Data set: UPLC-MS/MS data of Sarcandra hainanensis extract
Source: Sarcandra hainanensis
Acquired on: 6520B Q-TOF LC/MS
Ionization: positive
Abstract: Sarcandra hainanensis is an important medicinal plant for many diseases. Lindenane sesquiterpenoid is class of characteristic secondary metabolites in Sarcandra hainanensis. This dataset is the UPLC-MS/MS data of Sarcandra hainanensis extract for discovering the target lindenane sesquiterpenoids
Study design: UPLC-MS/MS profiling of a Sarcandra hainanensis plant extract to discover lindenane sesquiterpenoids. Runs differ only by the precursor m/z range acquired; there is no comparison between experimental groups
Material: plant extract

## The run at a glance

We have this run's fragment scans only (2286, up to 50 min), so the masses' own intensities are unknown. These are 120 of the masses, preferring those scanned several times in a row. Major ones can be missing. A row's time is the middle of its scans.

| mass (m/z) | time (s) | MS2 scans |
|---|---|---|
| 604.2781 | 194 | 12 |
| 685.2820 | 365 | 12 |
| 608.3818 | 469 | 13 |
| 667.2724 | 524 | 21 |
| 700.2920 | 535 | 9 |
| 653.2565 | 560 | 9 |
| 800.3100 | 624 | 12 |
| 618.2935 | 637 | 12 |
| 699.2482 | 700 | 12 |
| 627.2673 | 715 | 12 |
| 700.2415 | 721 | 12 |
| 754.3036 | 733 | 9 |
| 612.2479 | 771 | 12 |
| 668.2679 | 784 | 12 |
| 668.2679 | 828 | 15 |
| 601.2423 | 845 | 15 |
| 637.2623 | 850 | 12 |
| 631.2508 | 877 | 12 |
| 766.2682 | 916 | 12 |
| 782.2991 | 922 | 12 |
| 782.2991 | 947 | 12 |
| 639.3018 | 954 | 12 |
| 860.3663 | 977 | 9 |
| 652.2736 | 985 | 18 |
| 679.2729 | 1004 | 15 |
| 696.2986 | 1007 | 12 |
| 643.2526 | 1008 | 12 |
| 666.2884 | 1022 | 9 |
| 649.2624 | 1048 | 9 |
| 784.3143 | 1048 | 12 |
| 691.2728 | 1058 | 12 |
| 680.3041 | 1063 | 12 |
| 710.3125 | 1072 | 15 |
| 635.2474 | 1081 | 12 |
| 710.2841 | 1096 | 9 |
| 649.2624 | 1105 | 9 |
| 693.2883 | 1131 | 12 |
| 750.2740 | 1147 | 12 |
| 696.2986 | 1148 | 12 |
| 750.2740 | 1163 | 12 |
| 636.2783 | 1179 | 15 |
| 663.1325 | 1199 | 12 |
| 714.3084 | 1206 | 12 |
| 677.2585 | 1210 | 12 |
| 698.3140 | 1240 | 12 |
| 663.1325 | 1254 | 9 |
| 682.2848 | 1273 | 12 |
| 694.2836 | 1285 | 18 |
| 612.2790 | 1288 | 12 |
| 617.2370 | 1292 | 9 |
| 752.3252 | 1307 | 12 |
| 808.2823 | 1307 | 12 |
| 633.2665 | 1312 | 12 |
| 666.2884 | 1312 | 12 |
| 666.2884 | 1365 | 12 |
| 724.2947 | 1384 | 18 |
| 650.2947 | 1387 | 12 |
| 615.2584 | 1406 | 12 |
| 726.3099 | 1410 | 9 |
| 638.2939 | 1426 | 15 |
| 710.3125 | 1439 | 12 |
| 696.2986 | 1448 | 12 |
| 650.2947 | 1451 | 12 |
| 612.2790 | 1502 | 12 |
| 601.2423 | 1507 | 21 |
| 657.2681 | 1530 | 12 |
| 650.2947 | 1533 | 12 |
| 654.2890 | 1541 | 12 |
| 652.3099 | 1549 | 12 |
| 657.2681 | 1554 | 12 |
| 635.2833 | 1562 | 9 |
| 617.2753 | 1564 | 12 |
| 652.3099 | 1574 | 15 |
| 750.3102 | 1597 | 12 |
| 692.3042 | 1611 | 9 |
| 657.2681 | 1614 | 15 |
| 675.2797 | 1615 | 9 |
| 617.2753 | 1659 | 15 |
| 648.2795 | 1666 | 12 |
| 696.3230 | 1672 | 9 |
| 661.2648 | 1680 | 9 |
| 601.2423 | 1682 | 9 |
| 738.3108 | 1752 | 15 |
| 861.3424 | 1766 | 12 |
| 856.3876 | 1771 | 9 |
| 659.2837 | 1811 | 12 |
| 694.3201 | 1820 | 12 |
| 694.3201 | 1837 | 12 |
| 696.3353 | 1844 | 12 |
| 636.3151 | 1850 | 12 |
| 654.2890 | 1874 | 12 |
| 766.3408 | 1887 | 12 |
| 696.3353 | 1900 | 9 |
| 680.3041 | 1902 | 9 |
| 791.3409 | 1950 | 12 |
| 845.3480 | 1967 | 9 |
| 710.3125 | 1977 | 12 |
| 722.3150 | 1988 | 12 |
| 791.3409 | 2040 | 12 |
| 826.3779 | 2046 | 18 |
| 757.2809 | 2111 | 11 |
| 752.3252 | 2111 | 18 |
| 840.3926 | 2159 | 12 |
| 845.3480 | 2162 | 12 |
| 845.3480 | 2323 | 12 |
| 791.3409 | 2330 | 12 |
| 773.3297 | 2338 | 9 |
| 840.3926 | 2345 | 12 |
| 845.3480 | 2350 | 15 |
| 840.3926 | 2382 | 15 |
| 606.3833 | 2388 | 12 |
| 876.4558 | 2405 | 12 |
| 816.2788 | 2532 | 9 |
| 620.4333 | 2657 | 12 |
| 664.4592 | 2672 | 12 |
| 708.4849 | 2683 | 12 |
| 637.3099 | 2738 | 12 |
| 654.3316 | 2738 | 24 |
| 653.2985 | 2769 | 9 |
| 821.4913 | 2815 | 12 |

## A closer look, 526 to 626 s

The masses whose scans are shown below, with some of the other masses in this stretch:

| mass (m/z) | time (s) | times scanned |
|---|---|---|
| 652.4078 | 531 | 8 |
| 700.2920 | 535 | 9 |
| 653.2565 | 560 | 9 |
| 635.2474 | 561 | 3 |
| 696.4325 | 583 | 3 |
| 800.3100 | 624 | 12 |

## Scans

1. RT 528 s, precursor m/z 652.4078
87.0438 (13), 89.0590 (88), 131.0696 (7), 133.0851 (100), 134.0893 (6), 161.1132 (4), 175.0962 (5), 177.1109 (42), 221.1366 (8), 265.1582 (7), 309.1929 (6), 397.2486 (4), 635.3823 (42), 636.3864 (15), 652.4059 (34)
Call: Formula C28H58O15, ion [M+NH4]+. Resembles HO-PEG14-OH (O(CCO)CCOCCOCCOCCOCCOCCOCCOCCOCCOCCOCCOCCOCCO) but not peak for peak; possibly an isomer.
Peaks:
  m/z 87.0438 C4H7O2+
  m/z 89.0590 C4H9O2+
  m/z 131.0696 C6H11O3+
  m/z 133.0851 C6H13O3+
  m/z 175.0962 C8H15O4+
  m/z 177.1109 C8H17O4+
  m/z 221.1366 C10H21O5+
  m/z 652.4059 C28H62NO15+ precursor

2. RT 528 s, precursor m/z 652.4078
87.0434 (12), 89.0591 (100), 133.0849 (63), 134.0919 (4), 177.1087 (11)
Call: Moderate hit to HO-PEG14-OH, OCCOCCOCCOCCOCCOCCOCCOCCOCCOCCOCCOCCOCCOCCO; C28H58O15 as [M+NH4]+. The formula is firmer than the structure.
Peaks:
  m/z 87.0434 C4H7O2+
  m/z 89.0591 C4H9O2+
  m/z 133.0849 C6H13O3+

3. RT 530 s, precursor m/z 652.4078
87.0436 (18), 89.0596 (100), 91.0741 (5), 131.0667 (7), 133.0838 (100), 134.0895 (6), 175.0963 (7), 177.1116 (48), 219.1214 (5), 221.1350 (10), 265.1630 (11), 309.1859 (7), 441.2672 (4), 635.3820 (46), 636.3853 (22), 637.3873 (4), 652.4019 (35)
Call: [M+NH4]+ of C28H58O15, probably HO-PEG14-OH, OCCOCCOCCOCCOCCOCCOCCOCCOCCOCCOCCOCCOCCOCCO. Estimated probability 0.85. Class: Organooxygen compounds.
Candidates for C28H58O15 [M+NH4]+, with the chance of each:
  HO-PEG14-OH, OCCOCCOCCOCCOCCOCCOCCOCCOCCOCCOCCOCCOCCOCCO: 0.85
  not listed: 0.15
Peaks:
  m/z 87.0436 C4H7O2+
  m/z 89.0596 C4H9O2+ (piece *CCOCCO)
  m/z 91.0741 C4H11O2+ (piece *CCOCCO)
  m/z 175.0963 C8H15O4+
  m/z 177.1116 C8H17O4+ (piece *CCOCCOCCOCCO)
  m/z 219.1214 C10H19O5+
  m/z 265.1630 C12H25O6+ (piece *CCOCCOCCOCCOCCOCCO)
  m/z 635.3820 C28H59O15+
  m/z 652.4019 C28H62NO15+ precursor

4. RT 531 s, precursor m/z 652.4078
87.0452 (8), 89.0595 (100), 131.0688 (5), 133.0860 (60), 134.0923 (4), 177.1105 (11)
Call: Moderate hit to HO-PEG14-OH, OCCOCCOCCOCCOCCOCCOCCOCCOCCOCCOCCOCCOCCOCCO; C28H58O15 as [M+NH4]+. The formula is firmer than the structure.
Peaks:
  m/z 89.0595 C4H9O2+
  m/z 131.0688 C6H11O3+
  m/z 133.0860 C6H13O3+
  m/z 177.1105 C8H17O4+

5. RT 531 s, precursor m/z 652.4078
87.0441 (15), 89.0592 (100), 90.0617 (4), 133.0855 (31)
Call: [M+NH4]+ of C28H58O15, probably HO-PEG14-OH, OCCOCCOCCOCCOCCOCCOCCOCCOCCOCCOCCOCCOCCOCCO. Estimated probability 0.82. Class: Organooxygen compounds.
Candidates for C28H58O15 [M+NH4]+, with the chance of each:
  HO-PEG14-OH, OCCOCCOCCOCCOCCOCCOCCOCCOCCOCCOCCOCCOCCOCCO: 0.82
  not listed: 0.18
Peaks:
  m/z 87.0441 C4H7O2+
  m/z 89.0592 C4H9O2+ (piece *CCOCCO)
  m/z 133.0855 C6H13O3+ (piece *CCOCCOCCO)

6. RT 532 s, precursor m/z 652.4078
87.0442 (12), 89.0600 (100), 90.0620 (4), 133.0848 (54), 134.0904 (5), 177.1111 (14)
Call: Formula C28H58O15, ion [M+NH4]+. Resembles HO-PEG14-OH (OCCOCCOCCOCCOCCOCCOCCOCCOCCOCCOCCOCCOCCOCCO) but not peak for peak; possibly an isomer.
Peaks:
  m/z 87.0442 C4H7O2+
  m/z 89.0600 C4H9O2+
  m/z 133.0848 C6H13O3+
  m/z 177.1111 C8H17O4+

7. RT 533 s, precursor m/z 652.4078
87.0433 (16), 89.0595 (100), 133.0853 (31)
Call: [M+NH4]+ of C28H58O15, probably HO-PEG14-OH, OCCOCCOCCOCCOCCOCCOCCOCCOCCOCCOCCOCCOCCOCCO. Estimated probability 0.82. Class: Organooxygen compounds.
Candidates for C28H58O15 [M+NH4]+, with the chance of each:
  HO-PEG14-OH, OCCOCCOCCOCCOCCOCCOCCOCCOCCOCCOCCOCCOCCOCCO: 0.82
  not listed: 0.18
Peaks:
  m/z 87.0433 C4H7O2+
  m/z 89.0595 C4H9O2+ (piece *CCOCCO)
  m/z 133.0853 C6H13O3+ (piece *CCOCCOCCO)

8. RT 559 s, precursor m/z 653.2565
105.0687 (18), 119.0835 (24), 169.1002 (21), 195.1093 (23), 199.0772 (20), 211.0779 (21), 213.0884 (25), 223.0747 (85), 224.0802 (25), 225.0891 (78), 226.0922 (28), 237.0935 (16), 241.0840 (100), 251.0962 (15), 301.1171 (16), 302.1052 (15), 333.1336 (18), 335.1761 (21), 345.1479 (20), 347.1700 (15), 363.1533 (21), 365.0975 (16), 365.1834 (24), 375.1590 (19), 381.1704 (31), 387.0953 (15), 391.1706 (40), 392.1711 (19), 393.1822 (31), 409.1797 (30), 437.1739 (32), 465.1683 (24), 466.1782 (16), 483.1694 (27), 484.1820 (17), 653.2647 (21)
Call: By mass alone: 169.1002 C13H13+. No formula scored well. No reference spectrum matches.

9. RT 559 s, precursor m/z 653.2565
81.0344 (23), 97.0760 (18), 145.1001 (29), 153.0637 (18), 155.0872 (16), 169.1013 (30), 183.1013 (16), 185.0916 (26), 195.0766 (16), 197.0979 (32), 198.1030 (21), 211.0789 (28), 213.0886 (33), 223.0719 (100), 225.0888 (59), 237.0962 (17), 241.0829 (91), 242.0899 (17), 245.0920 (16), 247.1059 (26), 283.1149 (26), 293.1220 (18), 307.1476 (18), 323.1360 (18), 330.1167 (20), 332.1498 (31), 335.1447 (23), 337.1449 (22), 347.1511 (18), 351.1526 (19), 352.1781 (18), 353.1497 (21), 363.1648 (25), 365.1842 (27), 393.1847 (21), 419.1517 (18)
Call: Ion formula probably C35H41O12+. Estimated probability 0.52.
Peaks:
  m/z 145.1001 C11H13+
  m/z 169.1013 C13H13+
  m/z 183.1013 C10H15O3+
  m/z 198.1030 C14H14O+•
  m/z 211.0789 C7H15O7+
  m/z 213.0886 C14H13O2+
  m/z 237.0962 C9H17O7+
  m/z 241.0829 C15H13O3+
  m/z 283.1149 C14H19O6+
  m/z 293.1220 C12H21O8+
  m/z 307.1476 C24H19+
  m/z 335.1447 C18H23O6+
  m/z 337.1449 C14H25O9+
  m/z 347.1511 C12H27O11+
  m/z 352.1781 C26H24O+•
  m/z 353.1497 C25H21O2+
  m/z 363.1648 C16H27O9+
  m/z 393.1847 C28H25O2+
  m/z 419.1517 C18H27O11+

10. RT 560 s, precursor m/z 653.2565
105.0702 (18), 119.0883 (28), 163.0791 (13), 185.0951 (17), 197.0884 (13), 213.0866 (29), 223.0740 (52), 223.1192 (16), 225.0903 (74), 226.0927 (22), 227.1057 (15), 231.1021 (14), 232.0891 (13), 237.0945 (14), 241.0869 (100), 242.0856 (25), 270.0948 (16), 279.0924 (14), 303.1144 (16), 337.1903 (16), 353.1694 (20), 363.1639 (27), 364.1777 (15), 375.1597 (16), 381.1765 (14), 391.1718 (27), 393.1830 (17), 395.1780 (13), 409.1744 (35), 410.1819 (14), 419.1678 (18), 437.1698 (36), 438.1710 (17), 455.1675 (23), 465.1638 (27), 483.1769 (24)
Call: By mass alone: 105.0702 C8H9+. No formula scored well. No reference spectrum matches.

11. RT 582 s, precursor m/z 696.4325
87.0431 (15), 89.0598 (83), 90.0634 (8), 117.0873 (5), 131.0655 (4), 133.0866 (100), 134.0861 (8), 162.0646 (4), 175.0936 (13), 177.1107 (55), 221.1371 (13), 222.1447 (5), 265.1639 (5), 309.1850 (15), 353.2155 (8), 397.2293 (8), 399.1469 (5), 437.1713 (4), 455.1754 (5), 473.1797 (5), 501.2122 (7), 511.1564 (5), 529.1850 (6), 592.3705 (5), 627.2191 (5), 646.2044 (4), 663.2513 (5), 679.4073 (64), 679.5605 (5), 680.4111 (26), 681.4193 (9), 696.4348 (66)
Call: Composition C30H66NO16+; not identified further. Estimated probability 0.97. Class: Organooxygen compounds. This scan alone may not settle the call.
Peaks:
  m/z 87.0431 C4H7O2+
  m/z 89.0598 C4H9O2+
  m/z 177.1107 C8H17O4+
  m/z 221.1371 C10H21O5+
  m/z 265.1639 C12H25O6+
  m/z 309.1850 C21H25O2+
  m/z 353.2155 C16H33O8+
  m/z 592.3705 C29H54NO11+
  m/z 679.4073 C30H63O16+
  m/z 696.4348 C30H66NO16+ precursor

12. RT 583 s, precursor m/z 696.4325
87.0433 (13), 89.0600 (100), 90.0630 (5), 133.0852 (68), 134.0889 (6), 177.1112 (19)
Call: [M+NH4]+ of C30H62O16, probably HO-PEG15-OH, OCCOCCOCCOCCOCCOCCOCCOCCOCCOCCOCCOCCOCCOCCOCCO. Estimated probability 0.86. Class: Organooxygen compounds.
Candidates for C30H62O16 [M+NH4]+, with the chance of each:
  HO-PEG15-OH, OCCOCCOCCOCCOCCOCCOCCOCCOCCOCCOCCOCCOCCOCCOCCO: 0.86
  not listed: 0.14
Peaks:
  m/z 87.0433 C4H7O2+
  m/z 89.0600 C4H9O2+ (piece *CCOCCO)
  m/z 133.0852 C6H13O3+ (piece *CCOCCOCCO)
  m/z 177.1112 C8H17O4+ (piece *CCOCCOCCOCCO)

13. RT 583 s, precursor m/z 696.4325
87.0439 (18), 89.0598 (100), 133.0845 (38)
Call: [M+NH4]+ of C30H62O16, probably HO-PEG15-OH, OCCOCCOCCOCCOCCOCCOCCOCCOCCOCCOCCOCCOCCOCCOCCO. Estimated probability 0.85. Class: Organooxygen compounds.
Candidates for C30H62O16 [M+NH4]+, with the chance of each:
  HO-PEG15-OH, OCCOCCOCCOCCOCCOCCOCCOCCOCCOCCOCCOCCOCCOCCOCCO: 0.85
  not listed: 0.15
Peaks:
  m/z 87.0439 C4H7O2+
  m/z 89.0598 C4H9O2+ (piece *CCOCCO)
  m/z 133.0845 C6H13O3+ (piece *CCOCCOCCO)

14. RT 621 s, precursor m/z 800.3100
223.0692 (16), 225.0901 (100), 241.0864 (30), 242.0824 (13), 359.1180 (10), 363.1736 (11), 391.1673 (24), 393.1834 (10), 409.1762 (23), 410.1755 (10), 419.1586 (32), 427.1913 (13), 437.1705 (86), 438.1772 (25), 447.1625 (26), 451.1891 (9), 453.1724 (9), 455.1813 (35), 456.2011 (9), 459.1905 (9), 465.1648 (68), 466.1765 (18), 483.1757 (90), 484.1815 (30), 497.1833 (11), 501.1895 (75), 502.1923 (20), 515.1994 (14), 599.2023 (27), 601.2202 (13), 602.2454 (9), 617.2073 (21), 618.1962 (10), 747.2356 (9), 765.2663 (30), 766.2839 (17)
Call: Ion formula probably C40H50NO16+. Estimated probability 0.84.
Peaks:
  m/z 241.0864 C15H13O3+
  m/z 359.1180 C12H23O12+
  m/z 363.1736 C27H23O+
  m/z 391.1673 C28H23O2+
  m/z 393.1834 C28H25O2+
  m/z 409.1762 C28H25O3+
  m/z 437.1705 C29H25O4+
  m/z 447.1625 C23H27O9+
  m/z 451.1891 C30H27O4+
  m/z 453.1724 C22H29O10+
  m/z 455.1813 C29H27O5+
  m/z 456.2011 C25H30NO7+
  m/z 466.1765 C15H32NO15+
  m/z 483.1757 C30H27O6+
  m/z 497.1833 C20H33O14+
  m/z 501.1895 C30H29O7+
  m/z 515.1994 C23H33NO12+•
  m/z 601.2202 C31H37O12+
  m/z 602.2454 C27H40NO14+
  m/z 618.1962 C26H36NO16+
  m/z 765.2663 C40H45O15+
  m/z 766.2839 C40H46O15+•

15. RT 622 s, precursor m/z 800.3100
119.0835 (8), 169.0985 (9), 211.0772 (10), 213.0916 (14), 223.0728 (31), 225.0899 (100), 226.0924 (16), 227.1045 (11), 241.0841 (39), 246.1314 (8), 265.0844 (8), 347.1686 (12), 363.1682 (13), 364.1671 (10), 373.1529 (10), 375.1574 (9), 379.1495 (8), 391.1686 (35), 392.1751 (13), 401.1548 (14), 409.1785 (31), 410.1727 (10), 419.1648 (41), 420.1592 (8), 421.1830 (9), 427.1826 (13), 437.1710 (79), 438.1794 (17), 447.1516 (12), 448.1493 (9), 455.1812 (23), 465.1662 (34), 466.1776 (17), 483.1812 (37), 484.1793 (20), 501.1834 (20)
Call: Ion formula probably C40H50NO16+. Estimated probability 0.84.
Peaks:
  m/z 213.0916 C14H13O2+
  m/z 223.0728 C15H11O2+
  m/z 227.1045 C15H15O2+
  m/z 241.0841 C15H13O3+
  m/z 246.1314 C11H20NO5+
  m/z 265.0844 C17H13O3+
  m/z 347.1686 C16H27O8+
  m/z 363.1682 C19H25NO6+•
  m/z 364.1671 C26H22NO+
  m/z 375.1574 C24H23O4+
  m/z 379.1495 C23H23O5+
  m/z 391.1686 C28H23O2+
  m/z 392.1751 C13H30NO12+
  m/z 409.1785 C28H25O3+
  m/z 410.1727 C27H24NO3+
  m/z 420.1592 C28H22NO3+
  m/z 421.1830 C22H29O8+
  m/z 427.1826 C20H29NO9+•
  m/z 437.1710 C29H25O4+
  m/z 438.1794 C14H32NO14+
  m/z 447.1516 C22H25NO9+•
  m/z 455.1812 C29H27O5+
  m/z 466.1776 C15H32NO15+
  m/z 484.1793 C22H30NO11+
  m/z 501.1834 C22H31NO12+•

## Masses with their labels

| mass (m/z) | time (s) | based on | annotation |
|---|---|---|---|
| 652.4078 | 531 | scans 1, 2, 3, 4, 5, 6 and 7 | likely HO-PEG14-OH, C28H58O15 [M+NH4]+, usually a lab contaminant |
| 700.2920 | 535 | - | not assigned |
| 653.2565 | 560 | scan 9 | tentatively C35H41O12+ |
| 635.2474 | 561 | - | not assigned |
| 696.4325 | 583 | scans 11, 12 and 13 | likely HO-PEG15-OH, C30H62O16 [M+NH4]+, usually a lab contaminant |
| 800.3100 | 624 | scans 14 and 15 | tentatively C40H50NO16+ |